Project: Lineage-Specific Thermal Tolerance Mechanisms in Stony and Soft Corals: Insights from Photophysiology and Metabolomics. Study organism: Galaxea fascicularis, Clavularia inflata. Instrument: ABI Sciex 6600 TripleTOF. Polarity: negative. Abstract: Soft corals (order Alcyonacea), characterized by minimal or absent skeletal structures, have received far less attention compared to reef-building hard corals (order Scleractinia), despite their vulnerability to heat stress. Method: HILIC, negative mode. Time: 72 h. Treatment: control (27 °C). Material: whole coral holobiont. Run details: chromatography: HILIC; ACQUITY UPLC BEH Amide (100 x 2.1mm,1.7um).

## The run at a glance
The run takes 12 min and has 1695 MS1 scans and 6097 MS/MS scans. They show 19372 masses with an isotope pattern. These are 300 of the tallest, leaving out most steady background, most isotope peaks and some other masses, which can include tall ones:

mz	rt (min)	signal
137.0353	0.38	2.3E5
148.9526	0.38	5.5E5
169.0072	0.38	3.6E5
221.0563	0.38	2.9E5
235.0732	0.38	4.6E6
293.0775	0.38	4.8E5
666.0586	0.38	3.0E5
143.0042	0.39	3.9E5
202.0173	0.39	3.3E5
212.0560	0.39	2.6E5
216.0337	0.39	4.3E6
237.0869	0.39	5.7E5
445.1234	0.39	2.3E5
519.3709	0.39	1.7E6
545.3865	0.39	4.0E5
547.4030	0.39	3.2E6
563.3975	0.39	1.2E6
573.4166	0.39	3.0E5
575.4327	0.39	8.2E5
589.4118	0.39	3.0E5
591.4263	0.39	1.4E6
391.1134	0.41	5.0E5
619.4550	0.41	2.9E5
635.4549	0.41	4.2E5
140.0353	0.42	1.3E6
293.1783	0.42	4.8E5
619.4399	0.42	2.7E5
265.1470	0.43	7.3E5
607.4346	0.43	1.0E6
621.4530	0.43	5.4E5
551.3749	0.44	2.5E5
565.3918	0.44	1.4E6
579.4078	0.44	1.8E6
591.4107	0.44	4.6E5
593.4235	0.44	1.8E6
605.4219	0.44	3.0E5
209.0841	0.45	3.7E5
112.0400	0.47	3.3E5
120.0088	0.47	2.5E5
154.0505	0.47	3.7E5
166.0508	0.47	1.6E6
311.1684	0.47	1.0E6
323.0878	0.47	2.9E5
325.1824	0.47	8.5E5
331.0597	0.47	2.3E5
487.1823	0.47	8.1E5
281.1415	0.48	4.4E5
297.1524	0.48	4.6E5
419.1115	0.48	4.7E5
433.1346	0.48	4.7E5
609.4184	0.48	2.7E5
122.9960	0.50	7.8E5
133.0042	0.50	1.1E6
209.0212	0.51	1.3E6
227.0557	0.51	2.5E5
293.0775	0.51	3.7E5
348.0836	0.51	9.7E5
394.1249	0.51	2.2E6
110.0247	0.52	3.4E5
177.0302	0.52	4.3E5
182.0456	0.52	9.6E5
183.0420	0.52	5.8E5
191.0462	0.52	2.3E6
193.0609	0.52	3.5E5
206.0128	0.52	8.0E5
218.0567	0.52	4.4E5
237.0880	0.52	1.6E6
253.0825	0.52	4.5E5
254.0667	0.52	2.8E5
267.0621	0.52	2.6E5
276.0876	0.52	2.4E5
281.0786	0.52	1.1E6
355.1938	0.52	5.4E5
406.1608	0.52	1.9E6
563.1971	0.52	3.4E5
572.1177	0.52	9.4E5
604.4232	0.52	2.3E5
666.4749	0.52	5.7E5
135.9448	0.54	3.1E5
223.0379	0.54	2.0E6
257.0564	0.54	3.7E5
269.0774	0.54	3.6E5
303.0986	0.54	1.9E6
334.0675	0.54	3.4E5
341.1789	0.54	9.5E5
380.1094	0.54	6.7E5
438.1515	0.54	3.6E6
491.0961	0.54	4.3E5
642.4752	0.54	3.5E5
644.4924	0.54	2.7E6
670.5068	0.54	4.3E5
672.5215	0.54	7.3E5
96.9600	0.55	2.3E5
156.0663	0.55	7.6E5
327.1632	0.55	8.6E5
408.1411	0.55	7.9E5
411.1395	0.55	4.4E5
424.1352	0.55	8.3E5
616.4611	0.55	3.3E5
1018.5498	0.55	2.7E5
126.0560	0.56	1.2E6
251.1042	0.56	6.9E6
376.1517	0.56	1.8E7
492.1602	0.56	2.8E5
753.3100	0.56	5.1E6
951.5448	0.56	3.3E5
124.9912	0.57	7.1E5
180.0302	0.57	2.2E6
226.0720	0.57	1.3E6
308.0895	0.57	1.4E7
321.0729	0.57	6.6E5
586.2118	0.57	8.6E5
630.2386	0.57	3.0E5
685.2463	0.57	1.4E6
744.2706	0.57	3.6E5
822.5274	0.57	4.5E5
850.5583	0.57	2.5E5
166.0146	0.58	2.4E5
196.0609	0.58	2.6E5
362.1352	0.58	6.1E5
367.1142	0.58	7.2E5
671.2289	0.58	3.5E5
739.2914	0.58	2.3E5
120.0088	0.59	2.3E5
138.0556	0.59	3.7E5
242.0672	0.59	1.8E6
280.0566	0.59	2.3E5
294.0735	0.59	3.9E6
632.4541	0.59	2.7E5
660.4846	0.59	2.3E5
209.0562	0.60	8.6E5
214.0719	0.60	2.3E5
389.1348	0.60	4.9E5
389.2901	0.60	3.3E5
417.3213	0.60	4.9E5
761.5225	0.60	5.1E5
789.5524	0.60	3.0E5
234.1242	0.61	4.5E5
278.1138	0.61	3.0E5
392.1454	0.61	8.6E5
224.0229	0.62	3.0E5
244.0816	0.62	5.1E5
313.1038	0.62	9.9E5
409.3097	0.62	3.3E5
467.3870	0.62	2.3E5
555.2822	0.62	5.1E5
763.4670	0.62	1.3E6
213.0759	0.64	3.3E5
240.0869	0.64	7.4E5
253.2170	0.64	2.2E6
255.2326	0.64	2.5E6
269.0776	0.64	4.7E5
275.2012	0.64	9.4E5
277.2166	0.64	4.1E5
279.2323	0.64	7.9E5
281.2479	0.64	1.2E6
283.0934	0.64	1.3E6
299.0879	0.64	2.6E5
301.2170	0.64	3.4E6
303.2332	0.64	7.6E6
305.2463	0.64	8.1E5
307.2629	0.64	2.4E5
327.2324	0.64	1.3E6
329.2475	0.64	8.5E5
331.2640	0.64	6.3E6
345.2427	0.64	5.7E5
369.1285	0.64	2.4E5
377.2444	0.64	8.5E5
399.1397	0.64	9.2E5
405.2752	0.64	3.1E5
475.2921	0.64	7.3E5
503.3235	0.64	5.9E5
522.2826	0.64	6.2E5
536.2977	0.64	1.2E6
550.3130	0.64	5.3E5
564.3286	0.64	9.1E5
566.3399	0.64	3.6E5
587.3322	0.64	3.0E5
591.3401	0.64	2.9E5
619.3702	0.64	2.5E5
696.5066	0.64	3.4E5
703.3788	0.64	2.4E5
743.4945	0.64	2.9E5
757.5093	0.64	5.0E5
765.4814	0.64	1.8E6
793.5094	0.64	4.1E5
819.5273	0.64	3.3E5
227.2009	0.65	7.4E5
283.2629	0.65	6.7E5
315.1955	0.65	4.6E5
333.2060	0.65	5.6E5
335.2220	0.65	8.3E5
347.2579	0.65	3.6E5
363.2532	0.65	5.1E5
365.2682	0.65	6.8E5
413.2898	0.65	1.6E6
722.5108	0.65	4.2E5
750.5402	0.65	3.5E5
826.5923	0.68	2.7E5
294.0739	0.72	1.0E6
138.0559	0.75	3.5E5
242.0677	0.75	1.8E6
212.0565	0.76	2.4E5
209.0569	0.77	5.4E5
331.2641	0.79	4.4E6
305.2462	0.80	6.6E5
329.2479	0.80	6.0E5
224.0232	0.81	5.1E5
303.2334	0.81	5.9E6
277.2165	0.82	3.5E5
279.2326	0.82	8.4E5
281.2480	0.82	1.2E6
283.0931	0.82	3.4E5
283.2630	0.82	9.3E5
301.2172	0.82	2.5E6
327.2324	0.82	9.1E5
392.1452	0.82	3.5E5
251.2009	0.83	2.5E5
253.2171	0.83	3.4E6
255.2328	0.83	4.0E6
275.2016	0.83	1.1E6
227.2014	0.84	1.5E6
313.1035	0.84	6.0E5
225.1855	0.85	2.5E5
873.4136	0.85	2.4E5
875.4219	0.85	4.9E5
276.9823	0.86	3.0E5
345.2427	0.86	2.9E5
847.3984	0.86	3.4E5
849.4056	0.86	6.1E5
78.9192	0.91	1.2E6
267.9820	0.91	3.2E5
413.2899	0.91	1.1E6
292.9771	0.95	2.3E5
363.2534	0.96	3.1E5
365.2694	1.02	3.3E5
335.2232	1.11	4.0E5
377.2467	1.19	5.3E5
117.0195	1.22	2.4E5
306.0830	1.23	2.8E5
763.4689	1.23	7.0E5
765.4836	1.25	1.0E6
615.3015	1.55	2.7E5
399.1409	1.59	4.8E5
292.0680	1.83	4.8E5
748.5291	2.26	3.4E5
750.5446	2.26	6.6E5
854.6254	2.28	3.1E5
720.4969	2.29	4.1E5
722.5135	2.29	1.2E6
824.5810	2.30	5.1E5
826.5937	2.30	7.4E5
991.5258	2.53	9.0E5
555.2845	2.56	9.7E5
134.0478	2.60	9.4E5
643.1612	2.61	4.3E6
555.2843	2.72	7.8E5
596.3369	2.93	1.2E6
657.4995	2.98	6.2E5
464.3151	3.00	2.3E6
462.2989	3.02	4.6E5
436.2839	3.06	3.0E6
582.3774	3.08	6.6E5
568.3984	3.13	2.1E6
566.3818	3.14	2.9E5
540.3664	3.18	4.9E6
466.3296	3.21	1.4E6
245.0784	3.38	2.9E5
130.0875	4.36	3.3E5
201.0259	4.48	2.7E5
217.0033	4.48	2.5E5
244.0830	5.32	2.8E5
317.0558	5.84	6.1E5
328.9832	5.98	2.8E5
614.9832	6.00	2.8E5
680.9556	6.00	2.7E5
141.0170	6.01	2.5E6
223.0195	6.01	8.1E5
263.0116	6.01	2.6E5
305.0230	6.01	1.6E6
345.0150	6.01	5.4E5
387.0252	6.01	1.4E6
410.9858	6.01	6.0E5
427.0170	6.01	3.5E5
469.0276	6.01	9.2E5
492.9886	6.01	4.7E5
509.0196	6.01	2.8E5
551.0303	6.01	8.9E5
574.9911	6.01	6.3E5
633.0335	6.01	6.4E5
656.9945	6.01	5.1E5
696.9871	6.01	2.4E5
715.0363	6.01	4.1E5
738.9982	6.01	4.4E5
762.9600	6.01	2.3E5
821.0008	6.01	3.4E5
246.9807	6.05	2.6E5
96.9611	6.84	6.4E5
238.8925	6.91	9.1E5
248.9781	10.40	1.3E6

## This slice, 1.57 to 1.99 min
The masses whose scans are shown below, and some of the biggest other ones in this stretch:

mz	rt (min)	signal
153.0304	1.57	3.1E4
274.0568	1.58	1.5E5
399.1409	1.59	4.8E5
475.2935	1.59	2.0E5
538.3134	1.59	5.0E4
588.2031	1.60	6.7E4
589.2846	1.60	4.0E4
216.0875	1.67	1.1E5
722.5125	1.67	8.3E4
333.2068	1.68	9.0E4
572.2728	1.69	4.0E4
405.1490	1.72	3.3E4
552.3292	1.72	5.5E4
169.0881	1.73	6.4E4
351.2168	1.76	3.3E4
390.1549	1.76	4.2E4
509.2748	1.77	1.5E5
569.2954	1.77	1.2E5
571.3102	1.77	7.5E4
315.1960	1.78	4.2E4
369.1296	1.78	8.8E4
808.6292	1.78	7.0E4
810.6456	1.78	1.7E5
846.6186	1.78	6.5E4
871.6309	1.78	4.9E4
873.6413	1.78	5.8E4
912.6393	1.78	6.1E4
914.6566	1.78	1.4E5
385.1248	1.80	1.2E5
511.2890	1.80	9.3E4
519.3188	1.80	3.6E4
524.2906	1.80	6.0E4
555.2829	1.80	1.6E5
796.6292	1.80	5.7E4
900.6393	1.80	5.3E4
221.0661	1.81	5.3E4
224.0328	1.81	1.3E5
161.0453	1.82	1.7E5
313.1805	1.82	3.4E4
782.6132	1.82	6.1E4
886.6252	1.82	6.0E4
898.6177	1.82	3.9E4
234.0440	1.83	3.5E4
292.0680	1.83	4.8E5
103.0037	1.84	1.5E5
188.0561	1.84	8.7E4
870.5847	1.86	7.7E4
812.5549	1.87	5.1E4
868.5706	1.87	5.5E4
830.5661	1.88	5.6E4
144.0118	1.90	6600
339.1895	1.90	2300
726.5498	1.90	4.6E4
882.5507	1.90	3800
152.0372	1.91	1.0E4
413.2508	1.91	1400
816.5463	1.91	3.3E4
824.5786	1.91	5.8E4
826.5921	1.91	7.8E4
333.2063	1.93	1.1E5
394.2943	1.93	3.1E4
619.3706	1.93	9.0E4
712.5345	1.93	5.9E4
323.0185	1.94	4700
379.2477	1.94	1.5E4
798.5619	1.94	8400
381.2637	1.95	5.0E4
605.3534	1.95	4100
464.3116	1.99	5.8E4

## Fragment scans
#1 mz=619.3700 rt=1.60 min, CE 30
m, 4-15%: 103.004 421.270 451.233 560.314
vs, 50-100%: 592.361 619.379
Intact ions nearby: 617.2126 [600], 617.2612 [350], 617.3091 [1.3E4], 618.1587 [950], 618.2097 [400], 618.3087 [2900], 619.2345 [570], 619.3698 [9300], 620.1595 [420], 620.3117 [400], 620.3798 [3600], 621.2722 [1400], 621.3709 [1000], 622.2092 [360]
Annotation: Losses from the precursor: HCN to 592.361. Small ions: 103.004 C3H3O4-.

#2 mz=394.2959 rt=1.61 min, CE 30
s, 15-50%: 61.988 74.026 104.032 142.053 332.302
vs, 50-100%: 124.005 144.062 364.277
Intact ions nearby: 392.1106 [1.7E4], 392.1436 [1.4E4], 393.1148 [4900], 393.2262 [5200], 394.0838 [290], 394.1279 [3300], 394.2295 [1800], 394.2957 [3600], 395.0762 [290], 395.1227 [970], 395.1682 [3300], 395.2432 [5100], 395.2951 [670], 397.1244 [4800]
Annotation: Tentative composition C23H40NO4-. A better scan would help confirm this. Much of the strong signal is not assigned to this ion. The spectrum may be mixed.

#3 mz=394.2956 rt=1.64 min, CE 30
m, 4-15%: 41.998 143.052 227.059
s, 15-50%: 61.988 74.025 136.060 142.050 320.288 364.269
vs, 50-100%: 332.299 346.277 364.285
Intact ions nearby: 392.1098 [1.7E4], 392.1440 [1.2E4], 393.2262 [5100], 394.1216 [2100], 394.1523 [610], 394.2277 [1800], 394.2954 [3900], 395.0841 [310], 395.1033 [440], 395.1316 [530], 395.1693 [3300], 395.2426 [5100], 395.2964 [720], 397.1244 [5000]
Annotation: Ion formula C23H40NO4-; adduct and structure open. Class: Carboxylic acids and derivatives.
Peak formulas, by exact mass: 41.998: CNO-; 74.025: C2H4NO2-; 136.060: C4H10NO4-; 142.050: C6H8NO3-; 332.299: C22H38NO- (loss of CH2O3); 346.277: C22H36NO2- (loss of CH4O2); 364.285: C22H38NO3- (loss of CH2O)

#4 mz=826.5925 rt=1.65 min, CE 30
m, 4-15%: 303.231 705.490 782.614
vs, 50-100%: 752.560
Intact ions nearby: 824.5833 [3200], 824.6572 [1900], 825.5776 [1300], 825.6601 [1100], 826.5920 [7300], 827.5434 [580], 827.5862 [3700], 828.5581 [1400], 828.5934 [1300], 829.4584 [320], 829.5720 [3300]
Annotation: Ion formula C46H85NO9P-; adduct and structure open. Class: Glycerophospholipids.
Peak formulas, by exact mass: 303.231: C20H31O2-

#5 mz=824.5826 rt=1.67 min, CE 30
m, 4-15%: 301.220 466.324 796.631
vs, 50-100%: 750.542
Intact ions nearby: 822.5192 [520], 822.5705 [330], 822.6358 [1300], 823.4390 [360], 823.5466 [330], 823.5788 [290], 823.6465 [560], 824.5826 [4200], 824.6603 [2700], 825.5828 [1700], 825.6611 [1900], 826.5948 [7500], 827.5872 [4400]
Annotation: Ion formula C46H83NO9P-; adduct and structure open. Class: Glycerophospholipids.
Peak formulas, by exact mass: 301.220: C20H29O2-; 750.542: C43H77NO7P- (loss of C3H6O2)

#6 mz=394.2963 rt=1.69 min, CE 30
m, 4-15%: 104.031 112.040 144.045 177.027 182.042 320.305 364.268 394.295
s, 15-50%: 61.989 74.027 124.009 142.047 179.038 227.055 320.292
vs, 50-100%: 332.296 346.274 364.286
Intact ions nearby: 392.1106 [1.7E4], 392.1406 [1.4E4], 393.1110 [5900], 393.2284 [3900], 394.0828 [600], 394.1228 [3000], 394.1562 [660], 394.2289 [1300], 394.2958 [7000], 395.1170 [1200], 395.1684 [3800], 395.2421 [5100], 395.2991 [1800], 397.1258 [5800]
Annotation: Ion formula C23H40NO4-; adduct and structure open. Class: Carboxylic acids and derivatives.
Peak formulas, by exact mass: 112.040: C5H6NO2-; 144.045: C9H6NO-; 320.292: C21H38NO- (loss of C2H2O3); 332.296: C22H38NO- (loss of CH2O3); 346.274: C22H36NO2- (loss of CH4O2); 364.286: C22H38NO3- (loss of CH2O); 394.295: C23H40NO4- precursor

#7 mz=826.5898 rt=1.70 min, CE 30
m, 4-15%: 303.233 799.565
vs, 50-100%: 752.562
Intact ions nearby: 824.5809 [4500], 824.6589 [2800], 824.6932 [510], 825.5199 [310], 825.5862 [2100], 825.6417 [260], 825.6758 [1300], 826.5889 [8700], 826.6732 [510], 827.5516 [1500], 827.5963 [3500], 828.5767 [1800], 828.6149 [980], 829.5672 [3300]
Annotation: Ion formula C46H85NO9P-; adduct and structure open. Class: Glycerophospholipids.
Peak formulas, by exact mass: 303.233: C20H31O2-

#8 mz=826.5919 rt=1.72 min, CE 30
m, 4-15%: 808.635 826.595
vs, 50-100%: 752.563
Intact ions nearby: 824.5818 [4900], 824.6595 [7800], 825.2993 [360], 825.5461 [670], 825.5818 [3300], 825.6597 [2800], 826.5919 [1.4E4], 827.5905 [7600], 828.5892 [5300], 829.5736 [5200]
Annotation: Ion formula C46H85NO9P-; adduct and structure open. Class: Glycerophospholipids.

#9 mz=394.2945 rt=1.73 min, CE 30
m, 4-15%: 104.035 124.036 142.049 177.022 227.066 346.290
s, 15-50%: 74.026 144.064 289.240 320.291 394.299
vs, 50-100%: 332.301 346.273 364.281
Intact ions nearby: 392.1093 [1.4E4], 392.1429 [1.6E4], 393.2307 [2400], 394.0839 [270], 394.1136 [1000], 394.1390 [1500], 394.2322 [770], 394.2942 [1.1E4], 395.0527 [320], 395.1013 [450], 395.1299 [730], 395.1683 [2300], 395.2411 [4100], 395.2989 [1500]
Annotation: Likely formula C23H41NO4 ([M-H]-, ion C23H40NO4-). Class: Carboxylic acids and derivatives.
Peak formulas, by exact mass: 74.026: C2H4NO2-; 104.035: C3H6NO3-; 142.049: C6H8NO3-; 289.240: C16H33O4-; 346.273: C22H36NO2- (loss of CH4O2); 364.281: C22H38NO3- (loss of CH2O); 394.299: C23H40NO4- precursor

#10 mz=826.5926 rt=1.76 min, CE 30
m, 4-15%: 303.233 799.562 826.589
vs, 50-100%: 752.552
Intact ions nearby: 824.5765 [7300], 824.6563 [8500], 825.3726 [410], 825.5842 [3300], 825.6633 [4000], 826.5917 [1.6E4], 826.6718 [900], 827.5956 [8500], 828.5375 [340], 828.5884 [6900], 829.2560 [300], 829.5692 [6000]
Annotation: Ion formula C46H85NO9P-; adduct and structure open. Class: Glycerophospholipids.
Peak formulas, by exact mass: 303.233: C20H31O2-; 752.552: C43H79NO7P- (loss of C3H6O2); 826.589: C46H85NO9P- precursor

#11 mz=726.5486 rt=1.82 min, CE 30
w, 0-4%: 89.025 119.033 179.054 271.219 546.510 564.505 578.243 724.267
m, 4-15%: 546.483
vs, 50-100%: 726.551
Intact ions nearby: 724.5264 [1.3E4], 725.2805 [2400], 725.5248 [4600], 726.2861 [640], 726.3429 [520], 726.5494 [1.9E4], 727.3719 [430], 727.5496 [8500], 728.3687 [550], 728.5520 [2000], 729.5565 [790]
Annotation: Likely formula C41H77NO9 ([M-H]-, ion C41H76NO9-). Class: Sphingolipids.
Peak formulas, by exact mass: 89.025: C3H5O3-; 119.033: C4H7O4-; 179.054: C6H11O6-; 546.483: C35H64NO3-; 564.505: C35H66NO4-; 726.551: C41H76NO9- precursor

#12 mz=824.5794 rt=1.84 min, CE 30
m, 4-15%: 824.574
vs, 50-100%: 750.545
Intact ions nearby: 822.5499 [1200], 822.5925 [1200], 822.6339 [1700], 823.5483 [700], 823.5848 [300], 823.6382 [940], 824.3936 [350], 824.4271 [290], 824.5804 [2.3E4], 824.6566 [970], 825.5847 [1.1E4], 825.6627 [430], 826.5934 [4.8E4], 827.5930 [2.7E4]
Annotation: Ion formula C46H83NO9P-; adduct and structure open. Class: Glycerophospholipids.

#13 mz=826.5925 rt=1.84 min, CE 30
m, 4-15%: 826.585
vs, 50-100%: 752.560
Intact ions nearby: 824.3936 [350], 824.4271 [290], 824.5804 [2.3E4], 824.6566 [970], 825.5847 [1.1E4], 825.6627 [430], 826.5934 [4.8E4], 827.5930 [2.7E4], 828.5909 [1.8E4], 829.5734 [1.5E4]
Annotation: Ion formula C46H85NO9P-; adduct and structure open. Class: Glycerophospholipids.

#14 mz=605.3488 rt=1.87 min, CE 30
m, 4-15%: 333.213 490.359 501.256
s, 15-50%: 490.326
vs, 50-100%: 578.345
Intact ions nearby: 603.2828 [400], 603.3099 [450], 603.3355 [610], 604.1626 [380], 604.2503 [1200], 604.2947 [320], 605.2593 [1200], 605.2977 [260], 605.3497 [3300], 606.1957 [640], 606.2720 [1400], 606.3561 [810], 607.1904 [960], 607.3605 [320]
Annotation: Not annotated.

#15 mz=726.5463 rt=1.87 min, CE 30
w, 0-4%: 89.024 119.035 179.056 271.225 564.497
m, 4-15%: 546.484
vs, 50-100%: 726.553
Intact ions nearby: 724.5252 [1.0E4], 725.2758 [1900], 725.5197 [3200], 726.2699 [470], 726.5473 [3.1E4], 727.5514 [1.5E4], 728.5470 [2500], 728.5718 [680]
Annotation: Likely formula C41H77NO9 ([M-H]-, ion C41H76NO9-). Class: Sphingolipids.
Peak formulas, by exact mass: 89.024: C3H5O3-; 119.035: C4H7O4-; 179.056: C6H11O6-; 271.225: C16H31O3-; 546.484: C35H64NO3-; 564.497: C35H66NO4-; 726.553: C41H76NO9- precursor

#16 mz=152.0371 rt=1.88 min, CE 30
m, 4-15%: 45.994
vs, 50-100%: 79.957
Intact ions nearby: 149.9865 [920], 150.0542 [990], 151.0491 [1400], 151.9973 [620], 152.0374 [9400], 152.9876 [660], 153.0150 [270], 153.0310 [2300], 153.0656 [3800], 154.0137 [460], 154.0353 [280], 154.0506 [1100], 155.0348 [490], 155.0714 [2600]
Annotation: Tentative composition C4H10NO3S-.

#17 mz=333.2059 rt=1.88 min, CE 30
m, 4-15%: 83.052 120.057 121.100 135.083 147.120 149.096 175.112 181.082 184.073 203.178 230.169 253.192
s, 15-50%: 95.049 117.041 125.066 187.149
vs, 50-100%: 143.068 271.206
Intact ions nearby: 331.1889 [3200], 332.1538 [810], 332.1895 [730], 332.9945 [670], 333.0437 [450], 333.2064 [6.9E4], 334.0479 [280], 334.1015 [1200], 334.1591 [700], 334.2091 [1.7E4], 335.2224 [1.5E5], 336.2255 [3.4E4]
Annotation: Likely formula C20H30O4 ([M-H]-, ion C20H29O4-).
Peak formulas, by exact mass: 83.052: C5H7O-; 95.049: C6H7O-; 135.083: C9H11O-; 149.096: C10H13O-; 175.112: C12H15O-; 187.149: C14H19-; 271.206: C19H27O- (loss of CH2O3)

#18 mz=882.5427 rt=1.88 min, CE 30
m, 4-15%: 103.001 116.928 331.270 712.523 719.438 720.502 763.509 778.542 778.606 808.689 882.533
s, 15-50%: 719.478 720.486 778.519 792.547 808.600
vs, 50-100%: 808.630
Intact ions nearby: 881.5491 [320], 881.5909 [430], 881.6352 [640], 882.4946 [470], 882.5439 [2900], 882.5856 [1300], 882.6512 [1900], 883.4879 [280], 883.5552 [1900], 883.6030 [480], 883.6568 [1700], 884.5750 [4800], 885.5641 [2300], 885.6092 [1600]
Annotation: Tentative composition C45H82NNaO12P-. This ion alone may not settle the call. The spectrum may be mixed.

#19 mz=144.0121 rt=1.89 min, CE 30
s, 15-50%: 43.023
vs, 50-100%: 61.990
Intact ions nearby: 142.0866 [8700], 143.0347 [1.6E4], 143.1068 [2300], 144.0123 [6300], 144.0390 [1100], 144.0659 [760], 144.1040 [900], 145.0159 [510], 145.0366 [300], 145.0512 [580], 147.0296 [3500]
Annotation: Ion formula C5H6NO2S-; adduct and structure open. This ion alone may not settle the call. Much of the strong signal is not assigned to this ion.

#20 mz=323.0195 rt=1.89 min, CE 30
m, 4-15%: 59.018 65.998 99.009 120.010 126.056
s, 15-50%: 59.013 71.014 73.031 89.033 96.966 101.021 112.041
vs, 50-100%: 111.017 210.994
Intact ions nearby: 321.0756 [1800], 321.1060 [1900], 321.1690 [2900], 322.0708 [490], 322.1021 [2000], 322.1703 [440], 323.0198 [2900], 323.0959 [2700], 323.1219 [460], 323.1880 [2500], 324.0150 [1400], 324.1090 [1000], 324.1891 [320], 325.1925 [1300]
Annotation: Ion formula C9H11N2O9S-; adduct and structure open. A better scan would help confirm this. The spectrum may be mixed.
Peak formulas, by exact mass: 59.013: C2H3O2-; 65.998: C3NO-; 71.014: C3H3O2-; 99.009: C4H3O3-; 112.041: C5H6NO2-; 126.056: C6H8NO2-

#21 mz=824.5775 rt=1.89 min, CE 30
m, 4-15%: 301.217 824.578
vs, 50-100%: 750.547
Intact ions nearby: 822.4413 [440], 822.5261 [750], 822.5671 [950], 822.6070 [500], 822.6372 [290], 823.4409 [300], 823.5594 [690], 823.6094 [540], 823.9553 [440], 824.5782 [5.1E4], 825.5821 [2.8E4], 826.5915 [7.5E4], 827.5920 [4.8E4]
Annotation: Tentatively the lipid PC O-36:5 (C44H80NO7P, [M+CH3COO]-).
Peak formulas, by exact mass: 301.217: C20H29O2-; 824.578: C46H83NO9P- precursor

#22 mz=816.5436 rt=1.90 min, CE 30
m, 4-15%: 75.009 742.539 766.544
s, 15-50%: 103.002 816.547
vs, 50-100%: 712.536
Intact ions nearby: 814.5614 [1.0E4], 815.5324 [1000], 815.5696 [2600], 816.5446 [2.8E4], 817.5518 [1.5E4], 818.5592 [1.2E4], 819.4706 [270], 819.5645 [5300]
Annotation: Losses from the precursor: C2H2O3 to 742.539. Small ions: 103.002 C3H3O4-.

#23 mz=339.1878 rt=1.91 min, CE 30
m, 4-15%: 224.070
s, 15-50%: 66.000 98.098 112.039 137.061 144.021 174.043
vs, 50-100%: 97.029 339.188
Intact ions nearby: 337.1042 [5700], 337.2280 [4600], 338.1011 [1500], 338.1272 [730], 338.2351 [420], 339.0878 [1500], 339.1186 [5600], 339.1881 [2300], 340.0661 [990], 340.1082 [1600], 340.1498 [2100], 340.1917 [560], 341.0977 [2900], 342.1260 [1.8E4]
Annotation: Small ions: 98.098 C6H12N-. Candidate ion formulas, none certain: C17H27N2O5-, score 0.19. The spectrum may be mixed.

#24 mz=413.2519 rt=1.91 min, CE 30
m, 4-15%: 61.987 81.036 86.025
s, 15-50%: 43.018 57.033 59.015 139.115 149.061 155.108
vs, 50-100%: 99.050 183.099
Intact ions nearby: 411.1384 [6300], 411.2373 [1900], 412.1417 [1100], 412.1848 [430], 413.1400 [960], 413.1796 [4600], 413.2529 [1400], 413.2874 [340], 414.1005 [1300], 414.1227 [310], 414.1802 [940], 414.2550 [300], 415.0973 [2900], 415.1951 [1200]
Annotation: Tentative composition C22H37O7-. This ion alone may not settle the call. Much of the strong signal is not assigned to this ion. The spectrum may be mixed.

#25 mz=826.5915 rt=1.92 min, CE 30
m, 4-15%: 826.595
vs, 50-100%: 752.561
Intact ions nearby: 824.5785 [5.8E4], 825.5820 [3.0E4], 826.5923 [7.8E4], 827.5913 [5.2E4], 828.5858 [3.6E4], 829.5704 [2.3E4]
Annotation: Likely formula C44H82NO7P ([M+CH3COO]-, ion C46H85NO9P-). Class: Glycerophospholipids.

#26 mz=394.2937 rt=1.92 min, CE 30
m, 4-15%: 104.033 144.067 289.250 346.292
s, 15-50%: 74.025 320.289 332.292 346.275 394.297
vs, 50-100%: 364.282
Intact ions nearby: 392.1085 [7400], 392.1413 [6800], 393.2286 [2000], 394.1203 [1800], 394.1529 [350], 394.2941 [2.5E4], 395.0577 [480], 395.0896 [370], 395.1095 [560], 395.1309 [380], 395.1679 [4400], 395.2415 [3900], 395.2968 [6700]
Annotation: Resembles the [M-H]- spectrum of FA 18:1 amide of serine (m/z 368.2806); the precursor differs by +C2H2. Ion C23H40NO4-, neutral C23H41NO4. Probably C2H2 more (two carbons and a double bond); the site is not known.
Peak formulas, by exact mass: 74.025: C2H4NO2-; 104.033: C3H6NO3-; 346.275: C22H36NO2- (loss of CH4O2); 364.282: C22H38NO3- (loss of CH2O); 394.297: C23H40NO4- precursor

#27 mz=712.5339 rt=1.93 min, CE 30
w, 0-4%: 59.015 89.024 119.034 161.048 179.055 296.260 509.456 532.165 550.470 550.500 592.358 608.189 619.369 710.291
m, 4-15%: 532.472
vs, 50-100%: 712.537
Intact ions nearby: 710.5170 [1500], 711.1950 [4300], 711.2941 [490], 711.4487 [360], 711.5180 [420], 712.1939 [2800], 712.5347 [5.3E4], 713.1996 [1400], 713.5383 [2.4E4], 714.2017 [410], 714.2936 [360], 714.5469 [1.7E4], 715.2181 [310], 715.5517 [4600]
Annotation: Likely the lipid HexCer 34:2;O3 (C40H75NO9, [M-H]-). A better scan would help confirm this.
Peak formulas, by exact mass: 59.015: C2H3O2-; 89.024: C3H5O3-; 119.034: C4H7O4-; 179.055: C6H11O6-; 296.260: C18H34NO2-; 509.456: C32H61O4-; 532.472: C34H62NO3-; 550.470: C30H64NO7-; 550.500: C38H64NO-; 712.537: C40H74NO9- precursor

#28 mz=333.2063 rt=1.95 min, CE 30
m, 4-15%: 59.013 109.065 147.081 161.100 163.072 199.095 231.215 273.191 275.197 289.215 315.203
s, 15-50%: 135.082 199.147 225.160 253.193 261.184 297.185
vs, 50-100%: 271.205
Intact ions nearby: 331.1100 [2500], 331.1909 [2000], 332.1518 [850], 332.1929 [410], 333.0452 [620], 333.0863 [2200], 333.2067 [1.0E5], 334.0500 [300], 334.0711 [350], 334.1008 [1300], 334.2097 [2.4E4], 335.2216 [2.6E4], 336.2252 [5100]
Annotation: Ion formula C20H29O4-; adduct and structure open.
Peak formulas, by exact mass: 59.013: C2H3O2-; 109.065: C7H9O-; 135.082: C9H11O-; 147.081: C10H11O-; 199.147: C15H19-; 253.193: C19H25- (loss of CH4O4); 261.184: C17H25O2- (loss of C3H4O2); 271.205: C19H27O- (loss of CH2O3); 289.215: C19H29O2- (loss of CO2); 297.185: C20H25O2- (loss of 2 H2O)

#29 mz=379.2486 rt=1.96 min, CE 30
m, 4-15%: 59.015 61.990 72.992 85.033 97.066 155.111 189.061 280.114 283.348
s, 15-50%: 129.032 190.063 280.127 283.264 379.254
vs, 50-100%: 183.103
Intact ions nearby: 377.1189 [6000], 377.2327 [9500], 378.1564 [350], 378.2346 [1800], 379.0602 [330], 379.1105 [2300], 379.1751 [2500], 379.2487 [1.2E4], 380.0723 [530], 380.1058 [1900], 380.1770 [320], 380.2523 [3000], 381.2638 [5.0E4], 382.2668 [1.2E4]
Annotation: Tentative composition C22H35O5-.
Peak formulas, by exact mass: 59.015: C2H3O2-; 72.992: C2HO3-; 97.066: C6H9O-; 183.103: C10H15O3-

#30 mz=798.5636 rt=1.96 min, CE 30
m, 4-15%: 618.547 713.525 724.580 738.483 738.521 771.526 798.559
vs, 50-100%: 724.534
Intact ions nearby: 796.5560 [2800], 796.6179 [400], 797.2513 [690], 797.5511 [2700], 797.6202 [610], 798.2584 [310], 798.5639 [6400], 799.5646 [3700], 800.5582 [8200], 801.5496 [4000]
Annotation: Ion formula C44H81NO9P-; adduct and structure open. A better scan would help confirm this.

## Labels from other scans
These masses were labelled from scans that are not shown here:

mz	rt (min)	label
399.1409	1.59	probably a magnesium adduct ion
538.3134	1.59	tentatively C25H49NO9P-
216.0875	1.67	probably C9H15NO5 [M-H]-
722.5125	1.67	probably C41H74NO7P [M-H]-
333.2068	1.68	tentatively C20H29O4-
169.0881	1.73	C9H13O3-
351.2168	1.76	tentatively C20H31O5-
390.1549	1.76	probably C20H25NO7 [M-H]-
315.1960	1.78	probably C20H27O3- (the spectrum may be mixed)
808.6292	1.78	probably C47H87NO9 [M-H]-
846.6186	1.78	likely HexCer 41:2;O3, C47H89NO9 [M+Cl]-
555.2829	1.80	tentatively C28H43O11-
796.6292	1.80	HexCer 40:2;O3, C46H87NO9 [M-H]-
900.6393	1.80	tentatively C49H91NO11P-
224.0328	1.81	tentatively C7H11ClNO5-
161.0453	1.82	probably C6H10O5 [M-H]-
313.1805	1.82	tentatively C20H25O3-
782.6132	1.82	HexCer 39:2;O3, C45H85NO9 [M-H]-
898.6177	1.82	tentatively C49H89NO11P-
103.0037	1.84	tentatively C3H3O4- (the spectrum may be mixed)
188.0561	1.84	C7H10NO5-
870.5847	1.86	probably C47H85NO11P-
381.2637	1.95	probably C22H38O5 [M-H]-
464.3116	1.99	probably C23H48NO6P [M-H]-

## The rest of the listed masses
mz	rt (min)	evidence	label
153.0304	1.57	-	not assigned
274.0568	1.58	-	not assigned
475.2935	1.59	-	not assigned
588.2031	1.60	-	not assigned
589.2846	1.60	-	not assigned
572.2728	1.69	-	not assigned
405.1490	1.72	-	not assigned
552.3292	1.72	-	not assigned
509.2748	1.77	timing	probably [M-H]- of the molecule that gives 555.2829 (tentatively C27H42O9)
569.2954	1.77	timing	probably [M+CH3COO]- of the molecule that gives 555.2829 (tentatively C27H42O9)
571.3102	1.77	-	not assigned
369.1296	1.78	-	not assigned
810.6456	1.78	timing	probably [M-H]- of the molecule that gives 846.6186 (likely HexCer 41:2;O3)
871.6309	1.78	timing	probably [M+NO3]- of the molecule that gives 808.6292 (C47H87NO9)
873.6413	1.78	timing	probably [M+NO3]- of the molecule that gives 846.6186 (likely HexCer 41:2;O3)
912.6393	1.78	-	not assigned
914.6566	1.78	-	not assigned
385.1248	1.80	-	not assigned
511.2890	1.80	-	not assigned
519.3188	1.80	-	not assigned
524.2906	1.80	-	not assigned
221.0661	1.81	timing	probably [M+CH3COO]- of the molecule that gives 161.0453 (C6H10O5)
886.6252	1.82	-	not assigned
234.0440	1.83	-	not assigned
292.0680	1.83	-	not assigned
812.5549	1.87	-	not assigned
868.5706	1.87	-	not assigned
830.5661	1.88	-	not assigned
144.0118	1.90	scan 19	probably C5H6NO2S- (the spectrum may be mixed)
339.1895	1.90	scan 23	not assigned
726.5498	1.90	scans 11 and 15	probably C41H77NO9 [M-H]-
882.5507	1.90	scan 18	tentatively C45H82NNaO12P- (the spectrum may be mixed)
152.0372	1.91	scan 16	tentatively C4H10NO3S-
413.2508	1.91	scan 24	tentatively C22H37O7- (the spectrum may be mixed)
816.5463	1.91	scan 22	not assigned
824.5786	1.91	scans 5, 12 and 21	tentatively PC O-36:5, C44H80NO7P [M+CH3COO]-
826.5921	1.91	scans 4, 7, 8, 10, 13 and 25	probably C44H82NO7P [M+CH3COO]-
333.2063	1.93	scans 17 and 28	probably C20H30O4 [M-H]-
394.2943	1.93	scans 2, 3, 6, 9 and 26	probably C23H41NO4 [M-H]-
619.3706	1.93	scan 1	not assigned
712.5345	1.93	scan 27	likely HexCer 34:2;O3, C40H75NO9 [M-H]-
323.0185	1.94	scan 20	probably C9H11N2O9S- (the spectrum may be mixed)
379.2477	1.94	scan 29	tentatively C22H35O5-
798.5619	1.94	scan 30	probably C44H81NO9P-
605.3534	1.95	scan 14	not assigned

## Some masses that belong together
- At 1.78 min, 3 masses probably come from one molecule, likely HexCer 41:2;O3 (C47H89NO9): 846.6186 [M+Cl]-, 810.6456 [M-H]- and 873.6413 [M+NO3]-.
- At 1.78 min, 2 masses probably come from one molecule, C47H87NO9: 808.6292 [M-H]- and 871.6309 [M+NO3]-.
- At 1.80 min, 3 masses probably come from one molecule, C27H42O9: 555.2829 [M+HCOO]-, 509.2748 [M-H]- and 569.2954 [M+CH3COO]-.
- At 1.82 min, 2 masses probably come from one molecule, C6H10O5: 161.0453 [M-H]- and 221.0661 [M+CH3COO]-.